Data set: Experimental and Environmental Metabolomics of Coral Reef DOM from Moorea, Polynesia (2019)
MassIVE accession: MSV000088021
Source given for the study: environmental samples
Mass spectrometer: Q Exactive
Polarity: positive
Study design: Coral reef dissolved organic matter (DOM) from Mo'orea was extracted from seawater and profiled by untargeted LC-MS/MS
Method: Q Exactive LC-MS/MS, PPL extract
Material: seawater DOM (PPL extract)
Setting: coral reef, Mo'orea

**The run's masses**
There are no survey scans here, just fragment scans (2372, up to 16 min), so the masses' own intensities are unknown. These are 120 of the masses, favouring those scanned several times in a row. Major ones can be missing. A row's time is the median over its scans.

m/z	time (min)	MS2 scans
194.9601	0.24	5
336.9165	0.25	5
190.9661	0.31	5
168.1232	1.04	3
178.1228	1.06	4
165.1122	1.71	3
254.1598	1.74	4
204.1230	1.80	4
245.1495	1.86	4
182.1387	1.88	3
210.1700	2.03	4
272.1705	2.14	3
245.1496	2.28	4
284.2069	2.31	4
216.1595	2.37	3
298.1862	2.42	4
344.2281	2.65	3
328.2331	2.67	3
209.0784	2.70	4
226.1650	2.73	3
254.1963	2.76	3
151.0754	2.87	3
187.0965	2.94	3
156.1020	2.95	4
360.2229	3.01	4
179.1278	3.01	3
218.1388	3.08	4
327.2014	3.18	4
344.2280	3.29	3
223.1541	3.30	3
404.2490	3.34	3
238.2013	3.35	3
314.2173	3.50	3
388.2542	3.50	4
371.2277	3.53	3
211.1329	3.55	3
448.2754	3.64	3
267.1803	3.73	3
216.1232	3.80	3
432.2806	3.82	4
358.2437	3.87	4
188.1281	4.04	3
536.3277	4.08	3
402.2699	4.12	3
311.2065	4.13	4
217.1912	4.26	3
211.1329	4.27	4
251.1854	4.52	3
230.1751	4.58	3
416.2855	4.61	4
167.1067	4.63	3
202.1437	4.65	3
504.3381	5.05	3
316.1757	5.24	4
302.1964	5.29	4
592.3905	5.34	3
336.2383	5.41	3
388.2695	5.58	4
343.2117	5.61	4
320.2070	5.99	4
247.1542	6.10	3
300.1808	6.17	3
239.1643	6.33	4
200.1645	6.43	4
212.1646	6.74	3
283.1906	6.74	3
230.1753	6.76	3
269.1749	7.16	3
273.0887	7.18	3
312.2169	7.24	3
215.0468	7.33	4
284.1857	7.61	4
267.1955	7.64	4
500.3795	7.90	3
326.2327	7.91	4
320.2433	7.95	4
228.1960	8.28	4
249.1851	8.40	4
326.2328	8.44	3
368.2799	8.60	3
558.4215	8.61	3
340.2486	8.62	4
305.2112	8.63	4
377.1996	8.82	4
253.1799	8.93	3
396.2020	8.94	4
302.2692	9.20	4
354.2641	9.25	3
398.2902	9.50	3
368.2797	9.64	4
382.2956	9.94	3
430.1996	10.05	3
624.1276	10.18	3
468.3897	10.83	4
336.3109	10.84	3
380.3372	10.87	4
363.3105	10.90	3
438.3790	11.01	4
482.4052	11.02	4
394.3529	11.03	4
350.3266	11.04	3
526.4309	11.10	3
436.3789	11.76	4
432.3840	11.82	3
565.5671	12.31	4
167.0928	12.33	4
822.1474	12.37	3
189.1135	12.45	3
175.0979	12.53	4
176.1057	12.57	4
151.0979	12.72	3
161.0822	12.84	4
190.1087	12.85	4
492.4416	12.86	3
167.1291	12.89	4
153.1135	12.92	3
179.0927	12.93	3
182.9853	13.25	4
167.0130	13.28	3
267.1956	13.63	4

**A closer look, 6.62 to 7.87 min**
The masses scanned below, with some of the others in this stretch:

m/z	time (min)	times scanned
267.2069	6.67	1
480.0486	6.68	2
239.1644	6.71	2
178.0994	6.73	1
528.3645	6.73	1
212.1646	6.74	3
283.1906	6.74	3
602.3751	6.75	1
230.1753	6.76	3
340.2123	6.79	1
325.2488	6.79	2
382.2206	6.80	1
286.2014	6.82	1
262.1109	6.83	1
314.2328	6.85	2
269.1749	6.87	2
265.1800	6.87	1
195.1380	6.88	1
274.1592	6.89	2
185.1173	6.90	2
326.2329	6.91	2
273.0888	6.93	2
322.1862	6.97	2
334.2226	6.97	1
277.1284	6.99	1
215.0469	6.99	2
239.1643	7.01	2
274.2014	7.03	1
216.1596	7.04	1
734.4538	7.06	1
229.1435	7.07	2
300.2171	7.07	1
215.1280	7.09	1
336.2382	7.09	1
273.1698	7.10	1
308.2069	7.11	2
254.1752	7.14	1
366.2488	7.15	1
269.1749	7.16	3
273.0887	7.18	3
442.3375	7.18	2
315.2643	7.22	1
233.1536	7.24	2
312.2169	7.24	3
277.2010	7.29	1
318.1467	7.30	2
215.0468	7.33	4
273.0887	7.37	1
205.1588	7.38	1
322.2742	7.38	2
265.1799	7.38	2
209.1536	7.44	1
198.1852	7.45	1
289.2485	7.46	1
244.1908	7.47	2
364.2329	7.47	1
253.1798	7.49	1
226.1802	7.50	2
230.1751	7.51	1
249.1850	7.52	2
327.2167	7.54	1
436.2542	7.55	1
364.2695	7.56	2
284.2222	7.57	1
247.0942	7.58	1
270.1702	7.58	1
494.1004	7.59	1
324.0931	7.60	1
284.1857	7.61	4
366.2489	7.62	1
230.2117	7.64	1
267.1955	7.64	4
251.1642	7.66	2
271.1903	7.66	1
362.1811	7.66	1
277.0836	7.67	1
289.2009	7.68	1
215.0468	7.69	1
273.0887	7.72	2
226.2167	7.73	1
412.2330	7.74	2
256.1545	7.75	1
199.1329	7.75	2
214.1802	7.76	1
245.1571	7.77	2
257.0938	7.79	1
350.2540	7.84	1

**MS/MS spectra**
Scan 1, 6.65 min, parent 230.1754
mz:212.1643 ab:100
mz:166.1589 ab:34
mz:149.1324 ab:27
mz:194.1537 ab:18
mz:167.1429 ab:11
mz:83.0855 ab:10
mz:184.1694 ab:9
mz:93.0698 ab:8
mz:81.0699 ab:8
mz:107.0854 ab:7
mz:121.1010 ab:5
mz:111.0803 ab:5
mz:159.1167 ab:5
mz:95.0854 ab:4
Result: Assigned ions: 212.1643 C12H22NO2+, 194.1537 C12H20NO+, 167.1429 C11H19O+, 166.1589 C11H20N+, 149.1324 C11H17+, 83.0855 C6H11+. C12H24NO3+; most likely C12H23NO3 as [M+H]+. No structure assigned.
Candidates for C12H23NO3 [M+H]+, with the chance of each: 12-amino-12-oxododecanoic acid, NC(=O)CCCCCCCCCCC(=O)O (in silico) 21%; something else 79%

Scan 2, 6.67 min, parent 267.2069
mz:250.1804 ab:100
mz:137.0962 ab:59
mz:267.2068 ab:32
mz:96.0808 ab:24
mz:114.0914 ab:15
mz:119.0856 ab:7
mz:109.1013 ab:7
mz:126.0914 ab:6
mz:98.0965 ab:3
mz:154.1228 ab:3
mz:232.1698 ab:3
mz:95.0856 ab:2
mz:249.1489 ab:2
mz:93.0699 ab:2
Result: Peaks explained: 250.1804 C15H24NO2+, 137.0962 C9H13O+. Ion formula C15H27N2O2+; adduct and structure open.

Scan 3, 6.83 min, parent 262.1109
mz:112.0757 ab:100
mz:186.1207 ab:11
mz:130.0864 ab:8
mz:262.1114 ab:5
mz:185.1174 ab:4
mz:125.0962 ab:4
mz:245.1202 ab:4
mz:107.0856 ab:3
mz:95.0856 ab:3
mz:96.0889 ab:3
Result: Fragments: 130.0864 C6H12NO2+, 112.0757 C6H10NO+. Ion formula probably C11H20NO4S+.

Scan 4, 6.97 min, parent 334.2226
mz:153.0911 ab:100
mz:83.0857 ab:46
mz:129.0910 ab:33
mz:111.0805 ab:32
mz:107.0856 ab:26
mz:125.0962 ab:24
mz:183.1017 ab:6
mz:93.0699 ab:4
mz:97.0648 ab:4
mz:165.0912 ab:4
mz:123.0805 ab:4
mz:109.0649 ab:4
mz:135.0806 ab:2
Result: Fragment formulas: 153.0911 C9H13O2+, 83.0857 C6H11+. C16H32NO6+; most likely C16H28O6 as [M+NH4]+. No structure assigned.

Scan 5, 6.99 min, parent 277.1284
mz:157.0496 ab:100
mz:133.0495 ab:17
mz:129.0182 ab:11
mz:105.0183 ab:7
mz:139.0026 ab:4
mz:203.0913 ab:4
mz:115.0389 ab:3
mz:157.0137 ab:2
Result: Peaks explained: 157.0496 C7H9O4+, 133.0495 C5H9O4+, 129.0182 C5H5O4+. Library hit: Triethyl citrate; C12H20O7; [M+H]+; CCOC(=O)CC(O)(CC(=O)OCC)C(=O)OCC.

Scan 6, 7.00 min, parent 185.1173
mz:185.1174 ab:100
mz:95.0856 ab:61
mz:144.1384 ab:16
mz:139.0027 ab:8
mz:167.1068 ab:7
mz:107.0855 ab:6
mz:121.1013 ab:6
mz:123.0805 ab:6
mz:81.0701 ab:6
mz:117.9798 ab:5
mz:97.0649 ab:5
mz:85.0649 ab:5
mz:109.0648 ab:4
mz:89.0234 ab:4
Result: Assigned ions: 167.1068 C10H15O2+, 95.0856 C7H11+. C10H17O3+; most likely C10H16O3 as [M+H]+. No structure assigned.

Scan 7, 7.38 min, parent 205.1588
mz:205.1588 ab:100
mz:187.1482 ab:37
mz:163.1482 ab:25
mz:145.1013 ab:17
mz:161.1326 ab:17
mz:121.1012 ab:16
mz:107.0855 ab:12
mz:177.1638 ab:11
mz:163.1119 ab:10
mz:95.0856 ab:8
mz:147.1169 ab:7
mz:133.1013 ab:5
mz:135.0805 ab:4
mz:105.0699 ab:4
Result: Fragment formulas: 187.1482 C14H19+, 163.1482 C12H19+. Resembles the [M+H-2H2O]+ spectrum of 5-hydroxyculmorin (CC1(C)C(O)CCC2(C)C3C(O)CC2(C)C(O)C31, m/z 219.1743); the precursor differs by -CH2. Ion formula C14H21O+. The link is tentative.

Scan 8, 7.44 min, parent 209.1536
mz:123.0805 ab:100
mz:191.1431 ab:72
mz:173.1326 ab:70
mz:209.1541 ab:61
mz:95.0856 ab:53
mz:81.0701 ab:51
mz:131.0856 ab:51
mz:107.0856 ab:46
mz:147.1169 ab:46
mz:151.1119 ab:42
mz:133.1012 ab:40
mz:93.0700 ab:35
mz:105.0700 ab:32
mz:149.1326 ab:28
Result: Fragment formulas: 191.1431 C13H19O+, 173.1326 C13H17+, 123.0805 C8H11O+, 95.0856 C7H11+. Ion formula C13H21O2+; adduct and structure open.

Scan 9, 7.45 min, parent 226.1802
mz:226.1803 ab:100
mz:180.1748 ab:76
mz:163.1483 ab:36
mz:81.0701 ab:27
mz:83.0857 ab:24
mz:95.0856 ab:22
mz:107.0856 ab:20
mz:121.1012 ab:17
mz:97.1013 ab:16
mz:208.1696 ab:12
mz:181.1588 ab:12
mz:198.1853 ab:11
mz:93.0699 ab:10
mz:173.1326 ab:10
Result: Peaks explained: 180.1748 C12H22N+, 163.1483 C12H19+, 83.0857 C6H11+, 81.0701 C6H9+. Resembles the [M+H-H2O]+ spectrum of Brassylic acid (O=C(O)CCCCCCCCCCCC(=O)O, m/z 227.1642); the precursor differs by +HN -O. That gives C13H24NO2+. Suggests O replaced by NH (such as acid to amide). Treat the relationship as a lead only.

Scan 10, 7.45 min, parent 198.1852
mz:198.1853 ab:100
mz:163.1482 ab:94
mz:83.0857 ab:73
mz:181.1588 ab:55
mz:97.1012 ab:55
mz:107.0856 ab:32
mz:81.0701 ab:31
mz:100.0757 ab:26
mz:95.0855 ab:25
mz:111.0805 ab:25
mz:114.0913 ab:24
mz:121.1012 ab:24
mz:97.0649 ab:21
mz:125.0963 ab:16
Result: Assigned ions: 181.1588 C12H21O+, 163.1482 C12H19+, 83.0857 C6H11+. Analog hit: 3-hydroxylauric acid | CCCCCCCCCC(O)CC(=O)O | [M+H-H2O]+ | delta -0.9840 | +HN -O. That gives C12H24NO+. Likely change: O replaced by NH (such as acid to amide).

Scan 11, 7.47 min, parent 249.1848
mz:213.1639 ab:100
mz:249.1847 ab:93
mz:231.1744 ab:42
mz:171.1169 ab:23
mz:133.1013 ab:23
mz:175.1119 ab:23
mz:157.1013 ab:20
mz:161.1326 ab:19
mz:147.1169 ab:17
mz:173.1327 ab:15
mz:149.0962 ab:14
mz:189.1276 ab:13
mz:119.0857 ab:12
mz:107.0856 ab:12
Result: Peaks explained: 231.1744 C16H23O+, 213.1639 C16H21+, 171.1169 C13H15+, 133.1013 C10H13+. Ion formula C16H25O2+; adduct and structure open.

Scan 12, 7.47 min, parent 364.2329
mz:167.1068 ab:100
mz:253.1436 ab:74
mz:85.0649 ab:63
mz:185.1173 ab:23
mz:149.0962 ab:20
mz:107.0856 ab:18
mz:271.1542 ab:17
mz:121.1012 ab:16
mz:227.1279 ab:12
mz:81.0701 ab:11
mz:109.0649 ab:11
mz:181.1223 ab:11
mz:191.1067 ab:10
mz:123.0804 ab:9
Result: Peaks explained: 253.1436 C14H21O4+, 167.1068 C10H15O2+, 85.0649 C5H9O+. Ion formula probably C17H34NO7+.

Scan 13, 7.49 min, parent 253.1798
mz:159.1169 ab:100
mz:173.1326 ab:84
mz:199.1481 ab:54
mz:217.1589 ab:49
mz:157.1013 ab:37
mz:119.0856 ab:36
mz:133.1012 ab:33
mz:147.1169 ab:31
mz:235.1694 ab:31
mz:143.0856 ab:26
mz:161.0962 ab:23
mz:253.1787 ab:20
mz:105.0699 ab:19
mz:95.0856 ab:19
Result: Fragments: 217.1589 C15H21O+, 199.1481 C15H19+, 173.1326 C13H17+, 159.1169 C12H15+, 157.1013 C12H13+, 119.0856 C9H11+. C15H25O3+; most likely C15H24O3 as [M+H]+. No structure assigned.

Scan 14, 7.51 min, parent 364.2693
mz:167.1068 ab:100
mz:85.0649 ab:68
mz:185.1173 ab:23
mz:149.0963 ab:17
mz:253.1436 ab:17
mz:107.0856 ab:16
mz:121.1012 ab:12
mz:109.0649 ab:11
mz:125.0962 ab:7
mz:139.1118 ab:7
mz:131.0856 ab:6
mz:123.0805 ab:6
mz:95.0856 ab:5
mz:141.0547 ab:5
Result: Peaks explained: 185.1173 C10H17O3+, 167.1068 C10H15O2+, 149.0963 C10H13O+, 121.1012 C9H13+, 107.0856 C8H11+, 85.0649 C5H9O+. C18H38NO6+; most likely C18H34O6 as [M+NH4]+. No structure assigned.

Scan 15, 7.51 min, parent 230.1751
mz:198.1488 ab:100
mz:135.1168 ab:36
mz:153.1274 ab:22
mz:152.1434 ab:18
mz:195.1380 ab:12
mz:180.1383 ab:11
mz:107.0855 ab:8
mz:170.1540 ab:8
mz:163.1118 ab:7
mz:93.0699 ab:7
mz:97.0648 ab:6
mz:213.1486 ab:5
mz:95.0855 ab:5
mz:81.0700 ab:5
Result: Peaks explained: 198.1488 C11H20NO2+, 153.1274 C10H17O+, 152.1434 C10H18N+, 135.1168 C10H15+. Ion formula C12H24NO3+; adduct and structure open.

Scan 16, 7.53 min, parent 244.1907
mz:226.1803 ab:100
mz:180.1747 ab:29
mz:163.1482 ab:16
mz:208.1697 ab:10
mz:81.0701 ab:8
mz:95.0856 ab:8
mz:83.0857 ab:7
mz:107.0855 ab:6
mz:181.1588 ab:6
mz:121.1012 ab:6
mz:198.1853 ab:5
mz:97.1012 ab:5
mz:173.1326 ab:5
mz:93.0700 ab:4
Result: Fragments: 226.1803 C13H24NO2+, 208.1697 C13H22NO+, 180.1747 C12H22N+, 163.1482 C12H19+, 95.0856 C7H11+, 81.0701 C6H9+. C13H26NO3+; most likely C13H25NO3 as [M+H]+. No structure assigned.
Candidates for C13H25NO3 [M+H]+, with the chance of each: 13-amino-13-oxotridecanoic acid, NC(=O)CCCCCCCCCCCC(=O)O (in silico) 21%; something else 79%

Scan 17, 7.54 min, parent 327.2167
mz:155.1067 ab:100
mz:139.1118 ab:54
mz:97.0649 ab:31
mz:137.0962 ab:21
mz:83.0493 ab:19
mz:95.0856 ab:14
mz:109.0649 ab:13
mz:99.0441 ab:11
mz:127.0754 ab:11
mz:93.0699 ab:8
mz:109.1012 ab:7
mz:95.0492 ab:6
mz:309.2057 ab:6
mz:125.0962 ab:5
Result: Assigned ions: 155.1067 C9H15O2+, 139.1118 C9H15O+, 137.0962 C9H13O+, 97.0649 C6H9O+. Ion formula C18H31O5+; adduct and structure open.

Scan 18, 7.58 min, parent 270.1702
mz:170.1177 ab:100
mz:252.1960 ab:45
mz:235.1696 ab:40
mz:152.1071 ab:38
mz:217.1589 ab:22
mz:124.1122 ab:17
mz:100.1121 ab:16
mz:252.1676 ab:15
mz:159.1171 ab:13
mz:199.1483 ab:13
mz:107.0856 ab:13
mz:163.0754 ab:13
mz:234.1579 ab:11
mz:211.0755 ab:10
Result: Peaks explained: 170.1177 C9H16NO2+, 152.1071 C9H14NO+, 124.1122 C8H14N+, 100.1121 C6H14N+. Ion formula C14H24NO4+; adduct and structure open.

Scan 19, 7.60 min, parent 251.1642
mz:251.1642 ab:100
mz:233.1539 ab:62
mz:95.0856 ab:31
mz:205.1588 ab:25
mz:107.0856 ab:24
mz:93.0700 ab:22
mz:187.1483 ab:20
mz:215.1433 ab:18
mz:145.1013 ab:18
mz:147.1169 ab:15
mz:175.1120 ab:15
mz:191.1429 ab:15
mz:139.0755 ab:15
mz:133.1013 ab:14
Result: Ion formula C15H23O3+; adduct and structure open.

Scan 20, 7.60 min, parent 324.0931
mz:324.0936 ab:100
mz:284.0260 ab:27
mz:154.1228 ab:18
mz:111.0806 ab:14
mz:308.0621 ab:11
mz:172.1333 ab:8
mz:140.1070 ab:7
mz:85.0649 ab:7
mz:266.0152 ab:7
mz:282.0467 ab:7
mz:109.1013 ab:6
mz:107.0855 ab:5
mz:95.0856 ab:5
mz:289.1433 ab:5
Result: Losses from the precursor: C3H6 to 282.0467. Fragments with one fitting formula: 111.0806 C7H11O+, 109.1013 C8H13+, 107.0855 C8H11+, 95.0856 C7H11+, 85.0649 C5H9O+. No confident formula. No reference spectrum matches.

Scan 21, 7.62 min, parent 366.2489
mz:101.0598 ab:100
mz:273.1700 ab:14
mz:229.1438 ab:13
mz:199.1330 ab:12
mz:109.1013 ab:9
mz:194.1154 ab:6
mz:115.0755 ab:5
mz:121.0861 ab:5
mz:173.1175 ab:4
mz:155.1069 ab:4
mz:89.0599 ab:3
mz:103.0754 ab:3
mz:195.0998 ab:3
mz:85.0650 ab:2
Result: C17H36NO7+; most likely C17H32O7 as [M+NH4]+. No structure assigned. A better scan would help confirm this.

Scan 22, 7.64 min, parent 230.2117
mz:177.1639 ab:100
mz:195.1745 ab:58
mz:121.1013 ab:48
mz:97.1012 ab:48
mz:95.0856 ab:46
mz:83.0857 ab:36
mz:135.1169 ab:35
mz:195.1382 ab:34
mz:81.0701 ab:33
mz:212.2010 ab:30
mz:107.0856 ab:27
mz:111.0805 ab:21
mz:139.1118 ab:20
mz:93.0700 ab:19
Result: Assigned product ions: 195.1745 C13H23O+, 177.1639 C13H21+. Ion formula C13H28NO2+; adduct and structure open.

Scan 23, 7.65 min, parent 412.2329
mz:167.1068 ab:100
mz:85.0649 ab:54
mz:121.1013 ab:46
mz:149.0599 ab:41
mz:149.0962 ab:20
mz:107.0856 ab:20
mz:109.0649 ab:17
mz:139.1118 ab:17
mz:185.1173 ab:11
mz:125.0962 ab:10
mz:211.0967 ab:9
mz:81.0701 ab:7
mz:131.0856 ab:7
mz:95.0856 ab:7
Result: Peaks explained: 167.1068 C10H15O2+, 149.0599 C9H9O2+, 121.1013 C9H13+, 85.0649 C5H9O+. C21H34NO7+; most likely C21H30O7 as [M+NH4]+. No structure assigned.

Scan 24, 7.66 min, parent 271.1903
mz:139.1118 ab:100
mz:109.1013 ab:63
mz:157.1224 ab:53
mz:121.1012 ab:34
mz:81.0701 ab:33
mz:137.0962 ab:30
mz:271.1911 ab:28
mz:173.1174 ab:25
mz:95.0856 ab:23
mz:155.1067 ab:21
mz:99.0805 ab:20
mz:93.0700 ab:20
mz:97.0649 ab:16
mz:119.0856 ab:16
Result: Fragments: 139.1118 C9H15O+, 109.1013 C8H13+. Ion formula C15H27O4+; adduct and structure open.

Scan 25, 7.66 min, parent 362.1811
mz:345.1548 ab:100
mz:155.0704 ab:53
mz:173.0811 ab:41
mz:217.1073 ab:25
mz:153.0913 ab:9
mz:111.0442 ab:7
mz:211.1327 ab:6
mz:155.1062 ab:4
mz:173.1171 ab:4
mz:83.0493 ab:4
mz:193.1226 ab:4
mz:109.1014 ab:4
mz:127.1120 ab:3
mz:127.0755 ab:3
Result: Fragment formulas: 345.1548 C16H25O8+, 173.0811 C8H13O4+, 155.0704 C8H11O3+. C16H28NO8+; most likely C16H24O8 as [M+NH4]+. No structure assigned. Likely class: Carboxylic acids and derivatives.
Candidates for C16H24O8 [M+NH4]+, with the chance of each: 1,4,11,14-tetraoxacycloicosane-5,10,15,20-tetrone, O=C1CCCCC(=O)OCCOC(=O)CCCCC(=O)OCCO1 43%; 1,6,11,16-tetraoxacycloicosane-2,5,12,15-tetrone, O=C1CCC(=O)OCCCCOC(=O)CCC(=O)OCCCCO1 3%; something else 54%

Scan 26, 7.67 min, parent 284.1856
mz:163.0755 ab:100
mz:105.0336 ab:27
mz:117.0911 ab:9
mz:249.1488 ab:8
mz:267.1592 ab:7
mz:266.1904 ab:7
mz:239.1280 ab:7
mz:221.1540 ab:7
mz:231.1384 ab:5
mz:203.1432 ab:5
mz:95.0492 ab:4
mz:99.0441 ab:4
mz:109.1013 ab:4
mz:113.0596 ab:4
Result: Assigned ions: 117.0911 C6H13O2+, 105.0336 C7H5O+. C15H26NO4+; most likely C15H22O4 as [M+NH4]+. No structure assigned.

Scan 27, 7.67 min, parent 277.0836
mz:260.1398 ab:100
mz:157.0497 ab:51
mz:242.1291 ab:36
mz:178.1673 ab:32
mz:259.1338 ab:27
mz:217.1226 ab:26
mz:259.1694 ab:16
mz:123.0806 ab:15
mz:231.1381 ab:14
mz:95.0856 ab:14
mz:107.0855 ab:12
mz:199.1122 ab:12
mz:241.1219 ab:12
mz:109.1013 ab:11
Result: Fragments with one fitting formula: 157.0497 C7H9O4+, 123.0806 C8H11O+, 109.1013 C8H13+, 107.0855 C8H11+, 95.0856 C7H11+. No confident formula. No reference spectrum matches.

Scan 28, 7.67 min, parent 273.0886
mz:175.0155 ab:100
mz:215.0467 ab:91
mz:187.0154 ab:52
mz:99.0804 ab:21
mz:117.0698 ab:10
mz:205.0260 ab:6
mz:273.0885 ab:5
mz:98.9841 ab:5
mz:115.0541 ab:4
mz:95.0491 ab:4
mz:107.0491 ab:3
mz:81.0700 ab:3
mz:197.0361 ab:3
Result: Assigned product ions: 215.0467 C9H12O4P+, 187.0154 C7H8O4P+, 175.0155 C6H8O4P+, 99.0804 C6H11O+. Ion formula probably C12H18O5P+.

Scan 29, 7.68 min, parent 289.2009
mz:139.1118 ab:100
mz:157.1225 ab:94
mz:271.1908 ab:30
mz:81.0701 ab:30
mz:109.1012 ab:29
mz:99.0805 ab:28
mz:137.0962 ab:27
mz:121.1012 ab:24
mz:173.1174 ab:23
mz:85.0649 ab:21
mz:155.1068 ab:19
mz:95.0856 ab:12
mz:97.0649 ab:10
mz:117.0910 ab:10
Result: Assigned product ions: 157.1225 C9H17O2+, 139.1118 C9H15O+. Ion formula C15H29O5+; adduct and structure open.

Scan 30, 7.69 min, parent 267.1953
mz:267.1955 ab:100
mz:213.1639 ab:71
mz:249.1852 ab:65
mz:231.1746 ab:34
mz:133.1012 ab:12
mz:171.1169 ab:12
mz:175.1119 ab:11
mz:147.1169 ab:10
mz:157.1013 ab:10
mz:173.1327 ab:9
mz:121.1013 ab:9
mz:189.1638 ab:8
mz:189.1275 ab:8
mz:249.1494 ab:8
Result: Fragments: 249.1852 C16H25O2+, 213.1639 C16H21+. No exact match. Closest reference: aphidicolin, CC1(CO)C(O)CCC2(C)C1CCC1CC3CC12CCC3(O)CO ([M+H-H2O]+ 321.2424), shifted by -54.0470 (-C4H6). That gives C16H27O3+. Treat the relationship as a lead only.

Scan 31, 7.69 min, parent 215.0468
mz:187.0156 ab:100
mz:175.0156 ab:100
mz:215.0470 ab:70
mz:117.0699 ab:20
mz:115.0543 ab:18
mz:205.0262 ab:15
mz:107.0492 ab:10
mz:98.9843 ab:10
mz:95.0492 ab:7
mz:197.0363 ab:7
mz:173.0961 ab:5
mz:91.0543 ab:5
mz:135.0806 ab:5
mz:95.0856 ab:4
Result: Fragments: 187.0156 C7H8O4P+, 175.0156 C6H8O4P+, 117.0699 C9H9+, 115.0543 C9H7+. Ion formula C9H12O4P+; adduct and structure open.

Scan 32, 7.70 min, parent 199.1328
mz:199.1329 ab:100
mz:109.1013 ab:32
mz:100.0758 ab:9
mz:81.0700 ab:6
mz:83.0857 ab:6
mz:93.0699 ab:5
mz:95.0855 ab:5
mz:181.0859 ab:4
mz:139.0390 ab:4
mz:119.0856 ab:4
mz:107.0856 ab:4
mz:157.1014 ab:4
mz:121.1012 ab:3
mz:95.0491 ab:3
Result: Assigned product ions: 109.1013 C8H13+, 83.0857 C6H11+, 81.0700 C6H9+. Ion formula C11H19O3+; adduct and structure open.

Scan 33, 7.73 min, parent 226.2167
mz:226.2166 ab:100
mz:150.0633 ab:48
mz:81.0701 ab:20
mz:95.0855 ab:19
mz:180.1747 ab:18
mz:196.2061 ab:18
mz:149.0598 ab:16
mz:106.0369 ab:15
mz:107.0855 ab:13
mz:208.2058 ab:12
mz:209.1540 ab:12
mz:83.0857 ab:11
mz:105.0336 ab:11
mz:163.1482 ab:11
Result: Losses from the precursor: H2O to 208.2058, CH2O to 196.2061, C2H6O to 180.1747. Assigned ions: 95.0855 C7H11+, 81.0701 C6H9+. Ion formula probably C14H28NO+.

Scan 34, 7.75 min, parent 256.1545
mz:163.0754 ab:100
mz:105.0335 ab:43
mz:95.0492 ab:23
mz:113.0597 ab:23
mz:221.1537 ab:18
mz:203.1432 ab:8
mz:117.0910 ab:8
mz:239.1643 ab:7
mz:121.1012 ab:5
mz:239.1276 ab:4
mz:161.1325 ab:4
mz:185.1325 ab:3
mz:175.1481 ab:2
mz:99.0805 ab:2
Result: Fragments: 163.0754 C10H11O2+, 105.0335 C7H5O+. C13H22NO4+; most likely C13H18O4 as [M+NH4]+. No structure assigned.
Candidates for C13H18O4 [M+NH4]+, with the chance of each: 1-(2-hydroxypropoxy)propan-2-yl benzoate, CC(O)COCC(C)OC(=O)c1ccccc1 8%; 2-(2-hydroxypropoxy)propyl benzoate, CC(O)COC(C)COC(=O)c1ccccc1 5%; 3-(3-hydroxypropoxy)propyl benzoate, O=C(OCCCOCCCO)c1ccccc1 4%; something else 83%

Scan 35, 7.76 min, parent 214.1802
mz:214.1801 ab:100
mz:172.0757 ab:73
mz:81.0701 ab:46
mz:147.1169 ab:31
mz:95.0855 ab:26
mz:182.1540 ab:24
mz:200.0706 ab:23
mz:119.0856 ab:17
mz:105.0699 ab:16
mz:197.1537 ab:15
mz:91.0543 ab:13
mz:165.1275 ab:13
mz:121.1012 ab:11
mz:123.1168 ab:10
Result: Losses from the precursor: NH3 to 197.1537, CH4O to 182.1540, C3H9NO2 to 123.1168. Peaks explained: 182.1540 C11H20NO+, 147.1169 C11H15+, 95.0855 C7H11+, 81.0701 C6H9+. C12H24NO2+; most likely C12H23NO2 as [M+H]+. No structure assigned.

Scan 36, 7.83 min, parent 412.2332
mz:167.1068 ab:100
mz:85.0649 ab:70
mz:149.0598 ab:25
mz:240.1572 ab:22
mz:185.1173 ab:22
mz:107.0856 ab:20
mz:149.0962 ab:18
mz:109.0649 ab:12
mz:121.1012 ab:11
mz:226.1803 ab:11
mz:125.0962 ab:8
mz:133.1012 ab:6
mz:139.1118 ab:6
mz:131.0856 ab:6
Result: Fragment formulas: 167.1068 C10H15O2+, 149.0598 C9H9O2+, 85.0649 C5H9O+. C21H34NO7+; most likely C21H30O7 as [M+NH4]+. No structure assigned.

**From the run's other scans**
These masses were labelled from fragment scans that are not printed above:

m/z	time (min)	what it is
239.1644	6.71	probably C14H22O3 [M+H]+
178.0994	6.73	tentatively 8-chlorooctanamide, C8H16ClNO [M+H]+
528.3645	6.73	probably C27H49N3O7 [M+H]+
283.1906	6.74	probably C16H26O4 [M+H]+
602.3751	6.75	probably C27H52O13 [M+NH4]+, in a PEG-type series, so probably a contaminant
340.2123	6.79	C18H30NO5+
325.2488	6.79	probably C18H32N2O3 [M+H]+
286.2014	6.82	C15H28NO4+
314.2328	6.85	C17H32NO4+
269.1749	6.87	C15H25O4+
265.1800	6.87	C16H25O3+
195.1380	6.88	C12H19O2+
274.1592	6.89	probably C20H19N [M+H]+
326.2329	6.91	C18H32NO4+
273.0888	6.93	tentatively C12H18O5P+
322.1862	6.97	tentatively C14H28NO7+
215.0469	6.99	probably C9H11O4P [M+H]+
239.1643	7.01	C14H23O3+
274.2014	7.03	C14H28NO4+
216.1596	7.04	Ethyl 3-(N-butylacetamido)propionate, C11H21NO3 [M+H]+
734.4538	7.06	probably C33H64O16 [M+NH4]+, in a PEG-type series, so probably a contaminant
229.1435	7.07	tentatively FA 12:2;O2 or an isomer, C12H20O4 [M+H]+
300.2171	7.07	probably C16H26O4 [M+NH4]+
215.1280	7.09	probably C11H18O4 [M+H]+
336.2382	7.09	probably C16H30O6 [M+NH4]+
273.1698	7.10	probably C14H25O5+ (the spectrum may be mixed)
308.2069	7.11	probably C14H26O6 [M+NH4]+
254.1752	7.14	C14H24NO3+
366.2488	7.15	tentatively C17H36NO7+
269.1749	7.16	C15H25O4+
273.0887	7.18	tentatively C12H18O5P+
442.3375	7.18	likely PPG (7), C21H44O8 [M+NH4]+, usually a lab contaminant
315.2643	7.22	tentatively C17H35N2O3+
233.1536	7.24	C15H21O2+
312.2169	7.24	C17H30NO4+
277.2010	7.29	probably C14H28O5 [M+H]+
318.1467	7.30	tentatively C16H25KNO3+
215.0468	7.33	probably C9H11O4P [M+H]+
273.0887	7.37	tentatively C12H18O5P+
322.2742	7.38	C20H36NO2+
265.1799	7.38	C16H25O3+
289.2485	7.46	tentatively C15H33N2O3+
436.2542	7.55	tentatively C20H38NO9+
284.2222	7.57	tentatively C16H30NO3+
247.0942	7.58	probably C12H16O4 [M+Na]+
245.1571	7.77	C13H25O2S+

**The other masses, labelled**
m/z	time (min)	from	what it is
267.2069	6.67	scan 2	C15H27N2O2+
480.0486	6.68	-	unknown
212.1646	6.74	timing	probably [M+H-H2O]+ of the molecule that gives 230.1753 (C12H23NO3)
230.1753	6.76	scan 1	probably C12H23NO3 [M+H]+
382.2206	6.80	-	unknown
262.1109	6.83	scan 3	tentatively C11H20NO4S+
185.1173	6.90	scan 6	probably C10H16O3 [M+H]+
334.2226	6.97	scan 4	probably C16H28O6 [M+NH4]+
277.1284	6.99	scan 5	putatively Triethyl citrate, C12H20O7 [M+H]+, usually a lab contaminant
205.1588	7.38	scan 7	C14H21O+
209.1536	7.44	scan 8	C13H21O2+
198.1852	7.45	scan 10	C12H24NO+
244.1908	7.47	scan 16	probably C13H25NO3 [M+H]+
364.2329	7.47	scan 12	tentatively C17H34NO7+
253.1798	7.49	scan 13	probably C15H24O3 [M+H]+
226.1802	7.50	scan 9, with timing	probably [M+H-H2O]+ of the molecule that gives 244.1908 (C13H25NO3)
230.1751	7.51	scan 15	C12H24NO3+
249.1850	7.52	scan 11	C16H25O2+
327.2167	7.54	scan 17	C18H31O5+
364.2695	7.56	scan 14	probably C18H34O6 [M+NH4]+
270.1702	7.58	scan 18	C14H24NO4+
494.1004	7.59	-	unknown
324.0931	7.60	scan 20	unknown
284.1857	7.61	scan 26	probably C15H22O4 [M+NH4]+
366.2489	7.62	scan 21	probably C17H32O7 [M+NH4]+
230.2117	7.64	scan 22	C13H28NO2+
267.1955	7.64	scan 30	C16H27O3+
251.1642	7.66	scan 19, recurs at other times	C15H23O3+ (perhaps background, or a peak's tail)
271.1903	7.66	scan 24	C15H27O4+
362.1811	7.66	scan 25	probably C16H24O8 [M+NH4]+
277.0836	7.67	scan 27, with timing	probably [M+K]+ of the molecule that gives 256.1545 (C13H18O4)
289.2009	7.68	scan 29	C15H29O5+
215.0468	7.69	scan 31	C9H12O4P+
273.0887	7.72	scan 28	tentatively C12H18O5P+
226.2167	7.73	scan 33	tentatively C14H28NO+
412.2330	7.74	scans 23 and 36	probably C21H30O7 [M+NH4]+
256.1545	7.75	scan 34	probably C13H18O4 [M+NH4]+
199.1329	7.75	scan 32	C11H19O3+
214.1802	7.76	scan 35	probably C12H23NO2 [M+H]+
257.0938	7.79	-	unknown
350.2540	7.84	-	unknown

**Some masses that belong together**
- At 6.76 min, 2 masses probably come from one molecule, C12H23NO3: 230.1753 [M+H]+ and 212.1646 [M+H-H2O]+.
- At 7.47 min, 2 masses probably come from one molecule, C13H25NO3: 244.1908 [M+H]+ and 226.1802 [M+H-H2O]+.
- At 7.75 min, 2 masses probably come from one molecule, C13H18O4: 256.1545 [M+NH4]+ and 277.0836 [M+K]+.